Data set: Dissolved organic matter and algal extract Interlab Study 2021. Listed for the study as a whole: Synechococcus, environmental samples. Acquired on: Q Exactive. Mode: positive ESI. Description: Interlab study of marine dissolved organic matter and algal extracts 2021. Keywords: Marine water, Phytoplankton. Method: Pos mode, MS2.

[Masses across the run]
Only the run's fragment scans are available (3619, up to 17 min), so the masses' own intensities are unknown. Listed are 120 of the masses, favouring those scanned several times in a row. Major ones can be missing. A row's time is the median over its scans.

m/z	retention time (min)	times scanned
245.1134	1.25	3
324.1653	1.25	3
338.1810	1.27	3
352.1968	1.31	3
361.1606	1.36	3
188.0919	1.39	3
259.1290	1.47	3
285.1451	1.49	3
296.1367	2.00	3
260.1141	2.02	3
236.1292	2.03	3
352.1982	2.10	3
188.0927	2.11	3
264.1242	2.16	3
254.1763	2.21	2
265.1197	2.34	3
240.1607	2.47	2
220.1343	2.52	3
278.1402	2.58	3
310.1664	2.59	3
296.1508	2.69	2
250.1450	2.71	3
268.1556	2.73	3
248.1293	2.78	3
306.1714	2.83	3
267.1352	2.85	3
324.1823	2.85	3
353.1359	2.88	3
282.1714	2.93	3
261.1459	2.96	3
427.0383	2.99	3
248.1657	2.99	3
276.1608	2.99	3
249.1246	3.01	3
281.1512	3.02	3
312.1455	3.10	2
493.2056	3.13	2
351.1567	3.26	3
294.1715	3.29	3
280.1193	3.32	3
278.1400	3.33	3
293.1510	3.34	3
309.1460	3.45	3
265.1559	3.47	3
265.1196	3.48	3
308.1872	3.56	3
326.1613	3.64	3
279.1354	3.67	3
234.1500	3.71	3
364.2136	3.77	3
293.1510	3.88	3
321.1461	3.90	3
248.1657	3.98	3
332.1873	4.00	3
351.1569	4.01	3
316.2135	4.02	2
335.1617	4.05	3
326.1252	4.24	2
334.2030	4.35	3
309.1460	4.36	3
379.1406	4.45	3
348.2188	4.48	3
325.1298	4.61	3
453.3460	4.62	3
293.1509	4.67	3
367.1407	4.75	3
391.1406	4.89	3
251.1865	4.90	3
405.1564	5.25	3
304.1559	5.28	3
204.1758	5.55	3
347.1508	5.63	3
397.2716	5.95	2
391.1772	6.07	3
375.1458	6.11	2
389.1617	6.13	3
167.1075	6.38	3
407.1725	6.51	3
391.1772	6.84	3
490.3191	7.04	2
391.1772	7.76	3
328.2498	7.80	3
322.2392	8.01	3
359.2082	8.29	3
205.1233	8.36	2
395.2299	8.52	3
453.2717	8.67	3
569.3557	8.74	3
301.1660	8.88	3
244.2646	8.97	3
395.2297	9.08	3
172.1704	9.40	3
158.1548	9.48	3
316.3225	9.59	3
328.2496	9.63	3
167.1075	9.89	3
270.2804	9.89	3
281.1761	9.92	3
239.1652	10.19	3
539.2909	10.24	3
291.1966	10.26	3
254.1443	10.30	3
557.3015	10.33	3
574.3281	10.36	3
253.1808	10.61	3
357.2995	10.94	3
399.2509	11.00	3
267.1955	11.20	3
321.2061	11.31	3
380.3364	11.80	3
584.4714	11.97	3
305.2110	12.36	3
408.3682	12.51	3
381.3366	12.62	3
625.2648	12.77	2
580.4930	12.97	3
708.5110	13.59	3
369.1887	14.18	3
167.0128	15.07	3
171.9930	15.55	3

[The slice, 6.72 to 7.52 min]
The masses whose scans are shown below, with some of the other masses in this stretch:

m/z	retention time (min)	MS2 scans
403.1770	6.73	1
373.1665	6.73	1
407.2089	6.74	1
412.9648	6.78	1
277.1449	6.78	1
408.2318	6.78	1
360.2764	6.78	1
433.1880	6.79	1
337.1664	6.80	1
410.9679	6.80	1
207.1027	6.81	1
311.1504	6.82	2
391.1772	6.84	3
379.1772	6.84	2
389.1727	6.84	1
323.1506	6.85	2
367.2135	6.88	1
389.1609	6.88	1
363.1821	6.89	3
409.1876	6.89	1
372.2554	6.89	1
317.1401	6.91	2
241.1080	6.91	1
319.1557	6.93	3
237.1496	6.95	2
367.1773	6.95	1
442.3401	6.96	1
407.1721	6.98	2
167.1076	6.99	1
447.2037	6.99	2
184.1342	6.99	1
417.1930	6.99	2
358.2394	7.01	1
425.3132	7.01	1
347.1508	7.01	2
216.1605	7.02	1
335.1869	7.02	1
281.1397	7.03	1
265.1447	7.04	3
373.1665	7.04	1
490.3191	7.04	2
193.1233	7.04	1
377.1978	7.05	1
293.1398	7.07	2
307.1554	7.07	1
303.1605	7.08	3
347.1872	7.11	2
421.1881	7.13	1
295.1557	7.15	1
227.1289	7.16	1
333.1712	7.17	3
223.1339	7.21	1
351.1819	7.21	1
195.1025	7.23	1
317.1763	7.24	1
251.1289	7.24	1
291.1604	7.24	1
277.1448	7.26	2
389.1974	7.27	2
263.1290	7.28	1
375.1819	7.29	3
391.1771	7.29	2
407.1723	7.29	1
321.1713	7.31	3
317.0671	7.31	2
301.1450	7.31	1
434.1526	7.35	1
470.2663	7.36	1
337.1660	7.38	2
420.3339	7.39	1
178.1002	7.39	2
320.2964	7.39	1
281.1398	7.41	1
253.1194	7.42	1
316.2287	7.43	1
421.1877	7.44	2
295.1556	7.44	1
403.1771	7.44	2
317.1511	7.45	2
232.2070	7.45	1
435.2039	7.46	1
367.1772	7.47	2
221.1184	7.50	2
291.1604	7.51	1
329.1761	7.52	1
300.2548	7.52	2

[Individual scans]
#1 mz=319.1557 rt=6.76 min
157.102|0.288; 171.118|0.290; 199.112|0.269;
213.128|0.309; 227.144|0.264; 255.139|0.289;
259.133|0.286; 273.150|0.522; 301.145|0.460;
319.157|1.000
Precursor ion composition C18H23O5+; no structure assigned.
Fragment ions:
- 157.102 = C12H13+ loss of C6H10O5
- 171.118 = C13H15+ loss of C5H8O5
- 199.112 = C14H15O+ loss of C4H8O4
- 213.128 = C15H17O+ loss of C3H6O4
- 227.144 = C16H19O+ loss of C2H4O4
- 255.139 = C17H19O2+ loss of CH2O2 + H2O
- 259.133 = C16H19O3+ loss of C2H4O2
- 273.150 = C17H21O3+ loss of CH2O2
- 301.145 = C18H21O4+ loss of H2O
- 319.157 = C18H23O5+ (precursor)

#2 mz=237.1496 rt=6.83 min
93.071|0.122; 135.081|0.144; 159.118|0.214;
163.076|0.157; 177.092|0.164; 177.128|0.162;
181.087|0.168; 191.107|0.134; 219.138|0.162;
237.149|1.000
Ion C14H21O3+, likely [M+H]+ of C14H20O3; structure open.
Fragment ions:
- 93.071 = C7H9+ loss of C7H12O3
- 159.118 = C12H15+ loss of C2H6O3
- 163.076 = C10H11O2+ loss of C4H10O
- 177.092 = C11H13O2+ loss of C3H8O
- 177.128 = C12H17O+ loss of C2H4O2
- 181.087 = C10H13O3+ loss of C4H8
- 191.107 = C12H15O2+ loss of C2H6O
- 237.149 = C14H21O3+ (precursor)

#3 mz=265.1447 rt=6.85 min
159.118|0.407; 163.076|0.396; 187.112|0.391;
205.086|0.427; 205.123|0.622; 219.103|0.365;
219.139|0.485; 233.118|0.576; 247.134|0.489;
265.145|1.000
The ion is C15H21O4+.
Fragment ions:
- 159.118 = C12H15+ loss of C3H6O4
- 163.076 = C10H11O2+ loss of C5H10O2
- 187.112 = C13H15O+ loss of C2H6O3
- 205.086 = C12H13O3+ loss of C3H8O
- 205.123 = C13H17O2+ loss of C2H4O2
- 219.103 = C13H15O3+ loss of C2H6O
- 219.139 = C14H19O2+ loss of CH2O2
- 233.118 = C14H17O3+ loss of CH4O
- 247.134 = C15H19O3+ loss of H2O
- 265.145 = C15H21O4+ (precursor)

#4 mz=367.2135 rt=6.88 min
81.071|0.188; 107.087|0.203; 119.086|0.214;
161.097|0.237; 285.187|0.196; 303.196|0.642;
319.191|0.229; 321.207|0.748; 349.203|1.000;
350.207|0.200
The ion is C20H31O6+.
Fragment ions:
- 81.071 = C6H9+
- 107.087 = C8H11+
- 119.086 = C9H11+
- 161.097 = C11H13O+
- 285.187 = C19H25O2+
- 303.196 = C19H27O3+ loss of CH2O2 + H2O
- 319.191 = C19H27O4+ loss of CH4O2
- 321.207 = C19H29O4+ loss of CH2O2
- 349.203 = C20H29O5+ loss of H2O

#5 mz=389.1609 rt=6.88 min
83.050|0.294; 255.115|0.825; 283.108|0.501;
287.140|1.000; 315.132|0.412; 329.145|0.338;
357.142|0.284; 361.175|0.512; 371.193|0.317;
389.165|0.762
Small ions: 83.050 C5H7O+.

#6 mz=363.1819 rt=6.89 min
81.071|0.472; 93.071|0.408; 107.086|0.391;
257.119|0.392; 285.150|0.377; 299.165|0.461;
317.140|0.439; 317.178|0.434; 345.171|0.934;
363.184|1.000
Ion C20H27O6+, likely [M+H]+ of C20H26O6; structure open.
Fragment ions:
- 81.071 = C6H9+
- 93.071 = C7H9+
- 107.086 = C8H11+
- 257.119 = C16H17O3+ loss of C4H10O3
- 285.150 = C18H21O3+ loss of C2H6O3
- 299.165 = C19H23O3+ loss of CH2O2 + H2O
- 317.140 = C18H21O5+ loss of C2H6O
- 317.178 = C19H25O4+ loss of CH2O2
- 345.171 = C20H25O5+ loss of H2O
- 363.184 = C20H27O6+ (precursor)

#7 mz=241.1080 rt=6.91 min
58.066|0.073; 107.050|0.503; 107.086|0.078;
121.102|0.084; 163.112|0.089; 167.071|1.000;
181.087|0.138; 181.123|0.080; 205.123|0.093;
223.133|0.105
Ion C12H17O5+, likely [M+H]+ of C12H16O5; structure open.
Fragment ions:
- 107.050 = C7H7O+ loss of C5H10O4
- 107.086 = C8H11+ loss of C4H6O5
- 163.112 = C11H15O+ loss of CH2O4
- 167.071 = C9H11O3+ loss of C3H6O2
- 181.087 = C10H13O3+ loss of C2H4O2
Candidates for C12H16O5 [M+H]+, with the chance of each:
- 0.10 methyl 3-[5-(3-methoxy-3-oxopropyl)furan-2-yl]propanoate, COC(=O)CCc1ccc(CCC(=O)OC)o1
- 0.90 something else

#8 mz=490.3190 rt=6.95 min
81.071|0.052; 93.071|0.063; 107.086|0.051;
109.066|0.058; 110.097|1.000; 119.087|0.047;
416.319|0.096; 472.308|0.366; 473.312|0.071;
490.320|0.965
The ion is C28H44NO6+.
Fragment ions:
- 81.071 = C6H9+
- 93.071 = C7H9+
- 107.086 = C8H11+
- 109.066 = C7H9O+
- 110.097 = C7H12N+
- 119.087 = C9H11+
- 416.319 = C26H42NO3+ loss of C2H2O3
- 472.308 = C28H42NO5+ loss of H2O
- 490.320 = C28H44NO6+ (precursor)

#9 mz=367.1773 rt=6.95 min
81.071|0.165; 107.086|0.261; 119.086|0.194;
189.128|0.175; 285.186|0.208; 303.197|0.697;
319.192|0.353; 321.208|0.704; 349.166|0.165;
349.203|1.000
Ion C19H27O7+, likely [M+H]+ of C19H26O7; structure open.
Fragment ions:
- 81.071 = C6H9+
- 107.086 = C8H11+
- 119.086 = C9H11+
- 189.128 = C13H17O+ loss of C6H10O6
- 349.166 = C19H25O6+ loss of H2O

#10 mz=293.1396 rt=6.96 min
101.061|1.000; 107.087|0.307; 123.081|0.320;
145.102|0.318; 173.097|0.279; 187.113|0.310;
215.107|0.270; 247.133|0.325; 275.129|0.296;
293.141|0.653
The ion is C16H21O5+.
Fragment ions:
- 101.061 = C5H9O2+ loss of C11H12O3
- 107.087 = C8H11+ loss of C8H10O5
- 145.102 = C11H13+ loss of C5H8O5
- 173.097 = C12H13O+ loss of C4H8O4
- 187.113 = C13H15O+ loss of C3H6O4
- 215.107 = C14H15O2+ loss of C2H6O3
- 247.133 = C15H19O3+ loss of CH2O2
- 275.129 = C16H19O4+ loss of H2O
- 293.141 = C16H21O5+ (precursor)

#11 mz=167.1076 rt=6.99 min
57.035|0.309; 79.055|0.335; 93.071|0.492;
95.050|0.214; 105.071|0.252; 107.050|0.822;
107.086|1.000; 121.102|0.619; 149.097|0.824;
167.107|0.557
The ion is C10H15O2+.
Fragment ions:
- 57.035 = C3H5O+ loss of C7H10O
- 79.055 = C6H7+ loss of C4H8O2
- 93.071 = C7H9+ loss of C3H6O2
- 95.050 = C6H7O+ loss of C4H8O
- 105.071 = C8H9+ loss of C2H6O2
- 107.050 = C7H7O+ loss of C3H8O
- 107.086 = C8H11+ loss of C2H4O2
- 149.097 = C10H13O+ loss of H2O
- 167.107 = C10H15O2+ (precursor)

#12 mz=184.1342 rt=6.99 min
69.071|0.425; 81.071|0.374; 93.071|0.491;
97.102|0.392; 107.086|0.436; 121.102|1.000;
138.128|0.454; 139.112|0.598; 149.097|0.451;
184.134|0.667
The ion is C10H18NO2+.
Fragment ions:
- 69.071 = C5H9+ loss of C5H9NO2
- 81.071 = C6H9+ loss of C4H9NO2
- 93.071 = C7H9+ loss of C3H9NO2
- 97.102 = C7H13+ loss of C3H5NO2
- 107.086 = C8H11+ loss of C2H7NO2
- 138.128 = C9H16N+ loss of CH2O2
- 139.112 = C9H15O+ loss of CH3NO
- 149.097 = C10H13O+ loss of H2O + NH3
- 184.134 = C10H18NO2+ (precursor)

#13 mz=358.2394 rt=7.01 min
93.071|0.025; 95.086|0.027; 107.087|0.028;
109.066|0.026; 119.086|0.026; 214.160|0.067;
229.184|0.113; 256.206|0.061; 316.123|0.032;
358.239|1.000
The ion is C22H32NO3+.
Fragment ions:
- 93.071 = C7H9+
- 95.086 = C7H11+
- 107.087 = C8H11+
- 109.066 = C7H9O+
- 119.086 = C9H11+
- 214.160 = C15H20N+ loss of C7H12O3
- 229.184 = C16H23N+•
- 256.206 = C18H26N+ loss of C4H6O3
- 358.239 = C22H32NO3+ (precursor)

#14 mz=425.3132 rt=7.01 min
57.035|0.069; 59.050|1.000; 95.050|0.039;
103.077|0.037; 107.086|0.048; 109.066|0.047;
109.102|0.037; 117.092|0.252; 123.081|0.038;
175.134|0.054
[M+H]+ of C21H44O8. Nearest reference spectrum PPG (7), CC(O)COC(C)COC(C)COC(C)COC(C)COC(C)COC(C)CO; the fit is partial, so an isomer is as likely. (Organic oxygen compounds > Organooxygen compounds).
Fragment ions:
- 57.035 = C3H5O+
- 59.050 = C3H7O+
- 117.092 = C6H13O2+
- 175.134 = C9H19O3+

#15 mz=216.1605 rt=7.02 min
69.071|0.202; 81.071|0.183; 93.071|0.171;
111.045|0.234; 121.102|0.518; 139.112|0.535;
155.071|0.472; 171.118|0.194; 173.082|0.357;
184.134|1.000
Ion C11H22NO3+, likely [M+H]+ of C11H21NO3; structure open.
Fragment ions:
- 69.071 = C5H9+ loss of C6H13NO3
- 81.071 = C6H9+ loss of C5H13NO3
- 93.071 = C7H9+
- 111.045 = C6H7O2+
- 139.112 = C9H15O+ loss of C2H7NO2
- 184.134 = C10H18NO2+ loss of CH4O

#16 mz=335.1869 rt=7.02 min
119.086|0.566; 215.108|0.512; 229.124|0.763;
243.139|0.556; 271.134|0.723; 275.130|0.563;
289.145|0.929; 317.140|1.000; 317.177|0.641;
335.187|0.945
The ion is C19H27O5+.
Fragment ions:
- 119.086 = C9H11+
- 215.108 = C14H15O2+ loss of C5H12O3
- 229.124 = C15H17O2+ loss of C4H10O3
- 243.139 = C16H19O2+ loss of C3H8O3
- 271.134 = C17H19O3+
- 275.130 = C16H19O4+ loss of C3H8O
- 289.145 = C17H21O4+ loss of C2H6O
- 317.177 = C19H25O4+ loss of H2O
- 335.187 = C19H27O5+ (precursor)

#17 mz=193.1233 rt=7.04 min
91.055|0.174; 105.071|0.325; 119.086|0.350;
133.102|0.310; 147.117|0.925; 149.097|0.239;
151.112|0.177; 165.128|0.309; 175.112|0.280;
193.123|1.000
The ion is C12H17O2+.
Fragment ions:
- 91.055 = C7H7+ loss of C5H10O2
- 105.071 = C8H9+ loss of C4H8O2
- 119.086 = C9H11+ loss of C3H6O2
- 147.117 = C11H15+ loss of CH2O2
- 149.097 = C10H13O+ loss of C2H4O
- 151.112 = C10H15O+ loss of C2H2O
- 165.128 = C11H17O+ loss of CO
- 175.112 = C12H15O+ loss of H2O
- 193.123 = C12H17O2+ (precursor)

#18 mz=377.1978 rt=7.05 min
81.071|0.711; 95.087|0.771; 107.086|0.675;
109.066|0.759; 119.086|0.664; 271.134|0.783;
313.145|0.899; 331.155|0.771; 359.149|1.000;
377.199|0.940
Ion C21H29O6+, likely [M+H]+ of C21H28O6; structure open.
Fragment ions:
- 81.071 = C6H9+
- 95.087 = C7H11+
- 107.086 = C8H11+
- 109.066 = C7H9O+
- 119.086 = C9H11+
- 271.134 = C17H19O3+ loss of C4H10O3
- 313.145 = C19H21O4+
- 331.155 = C19H23O5+ loss of C2H6O
- 377.199 = C21H29O6+ (precursor)

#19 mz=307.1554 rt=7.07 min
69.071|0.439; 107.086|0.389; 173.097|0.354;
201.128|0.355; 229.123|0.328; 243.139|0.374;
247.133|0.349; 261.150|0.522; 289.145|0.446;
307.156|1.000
The ion is C17H23O5+.
Fragment ions:
- 69.071 = C5H9+
- 107.086 = C8H11+
- 173.097 = C12H13O+ loss of C5H10O4
- 201.128 = C14H17O+ loss of C3H6O4
- 229.123 = C15H17O2+ loss of C2H6O3
- 243.139 = C16H19O2+ loss of CH2O2 + H2O
- 261.150 = C16H21O3+ loss of CH2O2
- 289.145 = C17H21O4+ loss of H2O
- 307.156 = C17H23O5+ (precursor)
Candidates for C17H22O5 [M+H]+, with the chance of each:
- 0.28 Tenulin, CC1CC2OC(=O)C3(C)C2C(OC3(C)O)C2(C)C(=O)C=CC12
- 0.72 something else

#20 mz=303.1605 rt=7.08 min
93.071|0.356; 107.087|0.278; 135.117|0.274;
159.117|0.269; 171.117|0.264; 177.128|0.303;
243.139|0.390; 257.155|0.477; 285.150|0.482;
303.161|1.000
The ion is C18H23O4+.
Fragment ions:
- 93.071 = C7H9+
- 107.087 = C8H11+ loss of C10H12O4
- 135.117 = C10H15+ loss of C8H8O4
- 159.117 = C12H15+ loss of C6H8O4
- 171.117 = C13H15+ loss of C5H8O4
- 177.128 = C12H17O+ loss of C6H6O3
- 243.139 = C16H19O2+ loss of C2H4O2
- 257.155 = C17H21O2+ loss of CH2O2
- 285.150 = C18H21O3+ loss of H2O
- 303.161 = C18H23O4+ (precursor)

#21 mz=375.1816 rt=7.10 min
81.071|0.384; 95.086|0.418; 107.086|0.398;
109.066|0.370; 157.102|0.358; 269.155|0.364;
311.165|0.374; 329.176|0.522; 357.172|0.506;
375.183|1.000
The ion is C21H27O6+.
Fragment ions:
- 81.071 = C6H9+
- 95.086 = C7H11+
- 107.086 = C8H11+
- 109.066 = C7H9O+
- 157.102 = C12H13+
- 269.155 = C18H21O2+ loss of C3H6O4
- 311.165 = C20H23O3+ loss of CH2O2 + H2O
- 329.176 = C20H25O4+ loss of CH2O2
- 357.172 = C21H25O5+ loss of H2O
- 375.183 = C21H27O6+ (precursor)

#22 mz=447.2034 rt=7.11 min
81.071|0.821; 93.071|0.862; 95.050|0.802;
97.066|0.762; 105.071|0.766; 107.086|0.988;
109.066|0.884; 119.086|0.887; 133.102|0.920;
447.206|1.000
The ion is C24H31O8+.
Fragment ions:
- 81.071 = C6H9+
- 93.071 = C7H9+
- 95.050 = C6H7O+
- 97.066 = C6H9O+
- 105.071 = C8H9+
- 107.086 = C8H11+
- 109.066 = C7H9O+
- 119.086 = C9H11+
- 447.206 = C24H31O8+ (precursor)

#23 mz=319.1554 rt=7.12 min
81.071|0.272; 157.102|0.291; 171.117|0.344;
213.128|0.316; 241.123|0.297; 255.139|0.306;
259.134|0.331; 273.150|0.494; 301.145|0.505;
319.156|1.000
The ion is C18H23O5+.
Fragment ions:
- 81.071 = C6H9+
- 157.102 = C12H13+ loss of C6H10O5
- 171.117 = C13H15+ loss of C5H8O5
- 213.128 = C15H17O+ loss of C3H6O4
- 241.123 = C16H17O2+ loss of C2H6O3
- 255.139 = C17H19O2+ loss of CH2O2 + H2O
- 259.134 = C16H19O3+ loss of C2H4O2
- 273.150 = C17H21O3+ loss of CH2O2
- 301.145 = C18H21O4+ loss of H2O
- 319.156 = C18H23O5+ (precursor)

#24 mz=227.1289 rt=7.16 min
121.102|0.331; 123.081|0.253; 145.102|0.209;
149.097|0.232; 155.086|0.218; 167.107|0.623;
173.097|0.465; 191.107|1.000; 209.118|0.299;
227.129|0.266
Ion C12H19O4+, likely [M+H]+ of C12H18O4; structure open.
Fragment ions:
- 145.102 = C11H13+
- 149.097 = C10H13O+ loss of C2H6O3
- 155.086 = C12H11+
- 167.107 = C10H15O2+ loss of C2H4O2
- 173.097 = C12H13O+ loss of 3 H2O
- 191.107 = C12H15O2+ loss of 2 H2O
- 209.118 = C12H17O3+ loss of H2O
- 227.129 = C12H19O4+ (precursor)

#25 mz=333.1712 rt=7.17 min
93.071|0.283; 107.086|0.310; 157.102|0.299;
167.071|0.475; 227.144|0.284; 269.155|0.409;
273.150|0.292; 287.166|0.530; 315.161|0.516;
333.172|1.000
The ion is C19H25O5+.
Fragment ions:
- 93.071 = C7H9+
- 107.086 = C8H11+
- 157.102 = C12H13+ loss of C7H12O5
- 167.071 = C9H11O3+ loss of C10H14O2
- 227.144 = C16H19O+ loss of C3H6O4
- 269.155 = C18H21O2+ loss of CH2O2 + H2O
- 273.150 = C17H21O3+ loss of C2H4O2
- 287.166 = C18H23O3+ loss of CH2O2
- 315.161 = C19H23O4+ loss of H2O
- 333.172 = C19H25O5+ (precursor)

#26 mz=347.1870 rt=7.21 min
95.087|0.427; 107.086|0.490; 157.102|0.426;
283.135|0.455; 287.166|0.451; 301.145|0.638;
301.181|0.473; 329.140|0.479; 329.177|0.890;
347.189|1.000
The ion is C20H27O5+.
Fragment ions:
- 95.087 = C7H11+
- 107.086 = C8H11+
- 157.102 = C12H13+ loss of C8H14O5
- 283.135 = C18H19O3+
- 287.166 = C18H23O3+ loss of C2H4O2
- 301.145 = C18H21O4+ loss of C2H6O
- 301.181 = C19H25O3+ loss of CH2O2
- 329.177 = C20H25O4+ loss of H2O
- 347.189 = C20H27O5+ (precursor)

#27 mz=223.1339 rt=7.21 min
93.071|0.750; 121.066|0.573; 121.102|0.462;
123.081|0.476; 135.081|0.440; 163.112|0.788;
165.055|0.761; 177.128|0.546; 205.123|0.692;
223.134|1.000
The ion is C13H19O3+.
Fragment ions:
- 93.071 = C7H9+ loss of C6H10O3
- 121.066 = C8H9O+ loss of C5H10O2
- 163.112 = C11H15O+ loss of C2H4O2
- 165.055 = C9H9O3+ loss of C4H10
- 177.128 = C12H17O+ loss of CH2O2
- 205.123 = C13H17O2+ loss of H2O
- 223.134 = C13H19O3+ (precursor)

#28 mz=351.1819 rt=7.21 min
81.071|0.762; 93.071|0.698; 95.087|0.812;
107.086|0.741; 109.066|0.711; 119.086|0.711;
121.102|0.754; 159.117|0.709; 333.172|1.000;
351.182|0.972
The ion is C19H27O6+.
Fragment ions:
- 81.071 = C6H9+
- 93.071 = C7H9+
- 95.087 = C7H11+
- 107.086 = C8H11+
- 109.066 = C7H9O+
- 119.086 = C9H11+
- 159.117 = C12H15+ loss of C7H12O6
- 333.172 = C19H25O5+ loss of H2O
- 351.182 = C19H27O6+ (precursor)

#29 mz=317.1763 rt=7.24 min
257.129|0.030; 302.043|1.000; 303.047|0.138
Ion formula probably C19H25O4+. May be an in-source fragment.

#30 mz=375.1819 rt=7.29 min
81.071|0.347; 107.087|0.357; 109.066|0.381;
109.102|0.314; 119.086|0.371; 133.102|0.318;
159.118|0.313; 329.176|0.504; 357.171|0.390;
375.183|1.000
The ion is C21H27O6+.
Fragment ions:
- 81.071 = C6H9+
- 107.087 = C8H11+
- 109.066 = C7H9O+
- 109.102 = C8H13+
- 119.086 = C9H11+
- 159.118 = C12H15+
- 329.176 = C20H25O4+ loss of CH2O2
- 357.171 = C21H25O5+ loss of H2O
- 375.183 = C21H27O6+ (precursor)

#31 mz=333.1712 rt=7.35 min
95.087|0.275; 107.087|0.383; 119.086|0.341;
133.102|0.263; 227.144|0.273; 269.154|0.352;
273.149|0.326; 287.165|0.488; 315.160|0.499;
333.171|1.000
The ion is C19H25O5+.
Fragment ions:
- 95.087 = C7H11+
- 107.087 = C8H11+
- 119.086 = C9H11+
- 227.144 = C16H19O+ loss of C3H6O4
- 269.154 = C18H21O2+ loss of CH2O2 + H2O
- 273.149 = C17H21O3+ loss of C2H4O2
- 287.165 = C18H23O3+ loss of CH2O2
- 315.160 = C19H23O4+ loss of H2O
- 333.171 = C19H25O5+ (precursor)

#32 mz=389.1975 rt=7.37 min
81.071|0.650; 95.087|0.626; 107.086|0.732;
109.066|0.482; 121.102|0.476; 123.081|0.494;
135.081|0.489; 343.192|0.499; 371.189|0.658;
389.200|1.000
The ion is C22H29O6+.
Fragment ions:
- 81.071 = C6H9+
- 95.087 = C7H11+
- 107.086 = C8H11+
- 109.066 = C7H9O+
- 343.192 = C21H27O4+ loss of CH2O2
- 371.189 = C22H27O5+ loss of H2O
- 389.200 = C22H29O6+ (precursor)

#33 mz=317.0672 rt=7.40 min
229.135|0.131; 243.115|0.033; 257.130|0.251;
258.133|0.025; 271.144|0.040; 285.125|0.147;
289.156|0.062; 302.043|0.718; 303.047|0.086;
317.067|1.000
The ion is C16H13O7+.
Fragment ions:
- 302.043 = C15H10O7+•
- 317.067 = C16H13O7+ (precursor)

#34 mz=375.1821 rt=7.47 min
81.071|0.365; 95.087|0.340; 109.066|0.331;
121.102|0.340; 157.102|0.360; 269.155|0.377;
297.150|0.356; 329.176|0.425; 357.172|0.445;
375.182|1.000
The ion is C21H27O6+.
Fragment ions:
- 81.071 = C6H9+
- 95.087 = C7H11+
- 109.066 = C7H9O+
- 157.102 = C12H13+
- 269.155 = C18H21O2+ loss of C3H6O4
- 297.150 = C19H21O3+ loss of C2H6O3
- 329.176 = C20H25O4+ loss of CH2O2
- 357.172 = C21H25O5+ loss of H2O
- 375.182 = C21H27O6+ (precursor)

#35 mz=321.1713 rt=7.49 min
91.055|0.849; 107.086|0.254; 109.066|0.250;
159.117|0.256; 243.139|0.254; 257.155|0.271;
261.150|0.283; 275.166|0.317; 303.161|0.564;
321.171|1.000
Ion C18H25O5+, likely [M+H]+ of C18H24O5; structure open.
Fragment ions:
- 91.055 = C7H7+
- 107.086 = C8H11+
- 109.066 = C7H9O+
- 159.117 = C12H15+ loss of C6H10O5
- 243.139 = C16H19O2+ loss of C2H6O3
- 257.155 = C17H21O2+ loss of CH2O2 + H2O
- 261.150 = C16H21O3+ loss of C2H4O2
- 275.166 = C17H23O3+ loss of CH2O2
- 303.161 = C18H23O4+ loss of H2O
- 321.171 = C18H25O5+ (precursor)

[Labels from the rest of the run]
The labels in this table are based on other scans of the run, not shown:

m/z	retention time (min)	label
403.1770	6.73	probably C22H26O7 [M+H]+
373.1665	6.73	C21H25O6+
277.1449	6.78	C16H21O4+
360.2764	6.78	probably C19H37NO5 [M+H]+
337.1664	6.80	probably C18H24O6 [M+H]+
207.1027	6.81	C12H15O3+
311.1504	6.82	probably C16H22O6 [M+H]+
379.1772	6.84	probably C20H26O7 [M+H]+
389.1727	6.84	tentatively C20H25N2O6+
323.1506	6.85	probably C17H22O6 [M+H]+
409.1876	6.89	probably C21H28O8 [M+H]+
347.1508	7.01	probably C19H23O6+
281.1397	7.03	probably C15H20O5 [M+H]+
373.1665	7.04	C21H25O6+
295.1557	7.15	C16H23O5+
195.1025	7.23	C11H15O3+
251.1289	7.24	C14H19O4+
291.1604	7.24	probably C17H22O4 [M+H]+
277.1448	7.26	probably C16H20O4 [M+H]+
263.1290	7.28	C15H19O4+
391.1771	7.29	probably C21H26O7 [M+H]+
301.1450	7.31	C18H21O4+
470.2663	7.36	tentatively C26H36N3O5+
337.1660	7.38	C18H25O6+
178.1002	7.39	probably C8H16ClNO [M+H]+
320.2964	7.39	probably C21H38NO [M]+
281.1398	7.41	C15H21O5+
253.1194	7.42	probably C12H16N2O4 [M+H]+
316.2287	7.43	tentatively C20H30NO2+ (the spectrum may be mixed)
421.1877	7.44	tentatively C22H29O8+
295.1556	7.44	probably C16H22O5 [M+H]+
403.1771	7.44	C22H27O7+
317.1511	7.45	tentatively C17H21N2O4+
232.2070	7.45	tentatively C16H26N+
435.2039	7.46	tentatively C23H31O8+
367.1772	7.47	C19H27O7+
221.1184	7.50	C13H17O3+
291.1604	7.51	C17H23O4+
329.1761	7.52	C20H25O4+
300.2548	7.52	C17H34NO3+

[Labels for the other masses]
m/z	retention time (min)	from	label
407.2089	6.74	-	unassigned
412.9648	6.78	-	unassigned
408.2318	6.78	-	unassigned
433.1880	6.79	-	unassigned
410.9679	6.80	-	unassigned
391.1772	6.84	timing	probably [M+H-H2O]+ of the molecule that gives 409.1876 (C21H28O8)
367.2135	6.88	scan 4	C20H31O6+
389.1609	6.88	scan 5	unassigned
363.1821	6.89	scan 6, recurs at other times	probably C20H26O6 [M+H]+ (perhaps background, or a peak's tail)
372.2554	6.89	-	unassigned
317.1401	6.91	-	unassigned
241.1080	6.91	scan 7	probably C12H16O5 [M+H]+
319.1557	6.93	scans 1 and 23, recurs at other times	C18H23O5+ (perhaps background, or a peak's tail)
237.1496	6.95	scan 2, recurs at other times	probably C14H20O3 [M+H]+ (perhaps background, or a peak's tail)
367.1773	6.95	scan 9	probably C19H26O7 [M+H]+
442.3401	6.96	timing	probably [M+NH4]+ of the molecule that gives 425.3132 (tentatively PPG (7) or an isomer), usually a lab contaminant
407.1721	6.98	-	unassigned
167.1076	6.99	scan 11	C10H15O2+
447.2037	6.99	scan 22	C24H31O8+
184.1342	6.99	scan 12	C10H18NO2+
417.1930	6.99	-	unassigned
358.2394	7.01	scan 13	C22H32NO3+
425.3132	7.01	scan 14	tentatively PPG (7) or an isomer, C21H44O8 [M+H]+, usually a lab contaminant
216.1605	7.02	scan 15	probably C11H21NO3 [M+H]+
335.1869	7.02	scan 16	C19H27O5+
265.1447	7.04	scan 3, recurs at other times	C15H21O4+ (perhaps background, or a peak's tail)
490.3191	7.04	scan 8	C28H44NO6+
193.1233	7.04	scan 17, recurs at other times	C12H17O2+ (perhaps background, or a peak's tail)
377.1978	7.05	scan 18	probably C21H28O6 [M+H]+
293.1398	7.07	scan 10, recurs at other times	C16H21O5+ (perhaps background, or a peak's tail)
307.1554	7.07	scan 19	C17H23O5+
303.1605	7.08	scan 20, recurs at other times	C18H23O4+ (perhaps background, or a peak's tail)
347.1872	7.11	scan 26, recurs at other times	C20H27O5+ (perhaps background, or a peak's tail)
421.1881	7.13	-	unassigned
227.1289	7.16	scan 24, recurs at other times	probably C12H18O4 [M+H]+ (perhaps background, or a peak's tail)
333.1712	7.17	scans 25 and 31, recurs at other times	C19H25O5+ (perhaps background, or a peak's tail)
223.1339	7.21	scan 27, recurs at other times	C13H19O3+ (perhaps background, or a peak's tail)
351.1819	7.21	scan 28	C19H27O6+
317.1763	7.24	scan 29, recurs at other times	tentatively C19H25O4+ (perhaps background, or a peak's tail)
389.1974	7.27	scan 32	C22H29O6+
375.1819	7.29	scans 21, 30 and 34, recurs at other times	C21H27O6+ (perhaps background, or a peak's tail)
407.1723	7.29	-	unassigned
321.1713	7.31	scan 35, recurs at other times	probably C18H24O5 [M+H]+ (perhaps background, or a peak's tail)
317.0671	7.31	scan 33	C16H13O7+
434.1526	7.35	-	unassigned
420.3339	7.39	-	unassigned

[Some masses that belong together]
- At 6.89 min, 2 masses probably come from one molecule, C21H28O8: 409.1876 [M+H]+ and 391.1772 [M+H-H2O]+.
- At 7.01 min, 2 masses probably come from one molecule, tentatively PPG (7) or an isomer (C21H44O8), usually a lab contaminant: 425.3132 [M+H]+ and 442.3401 [M+NH4]+.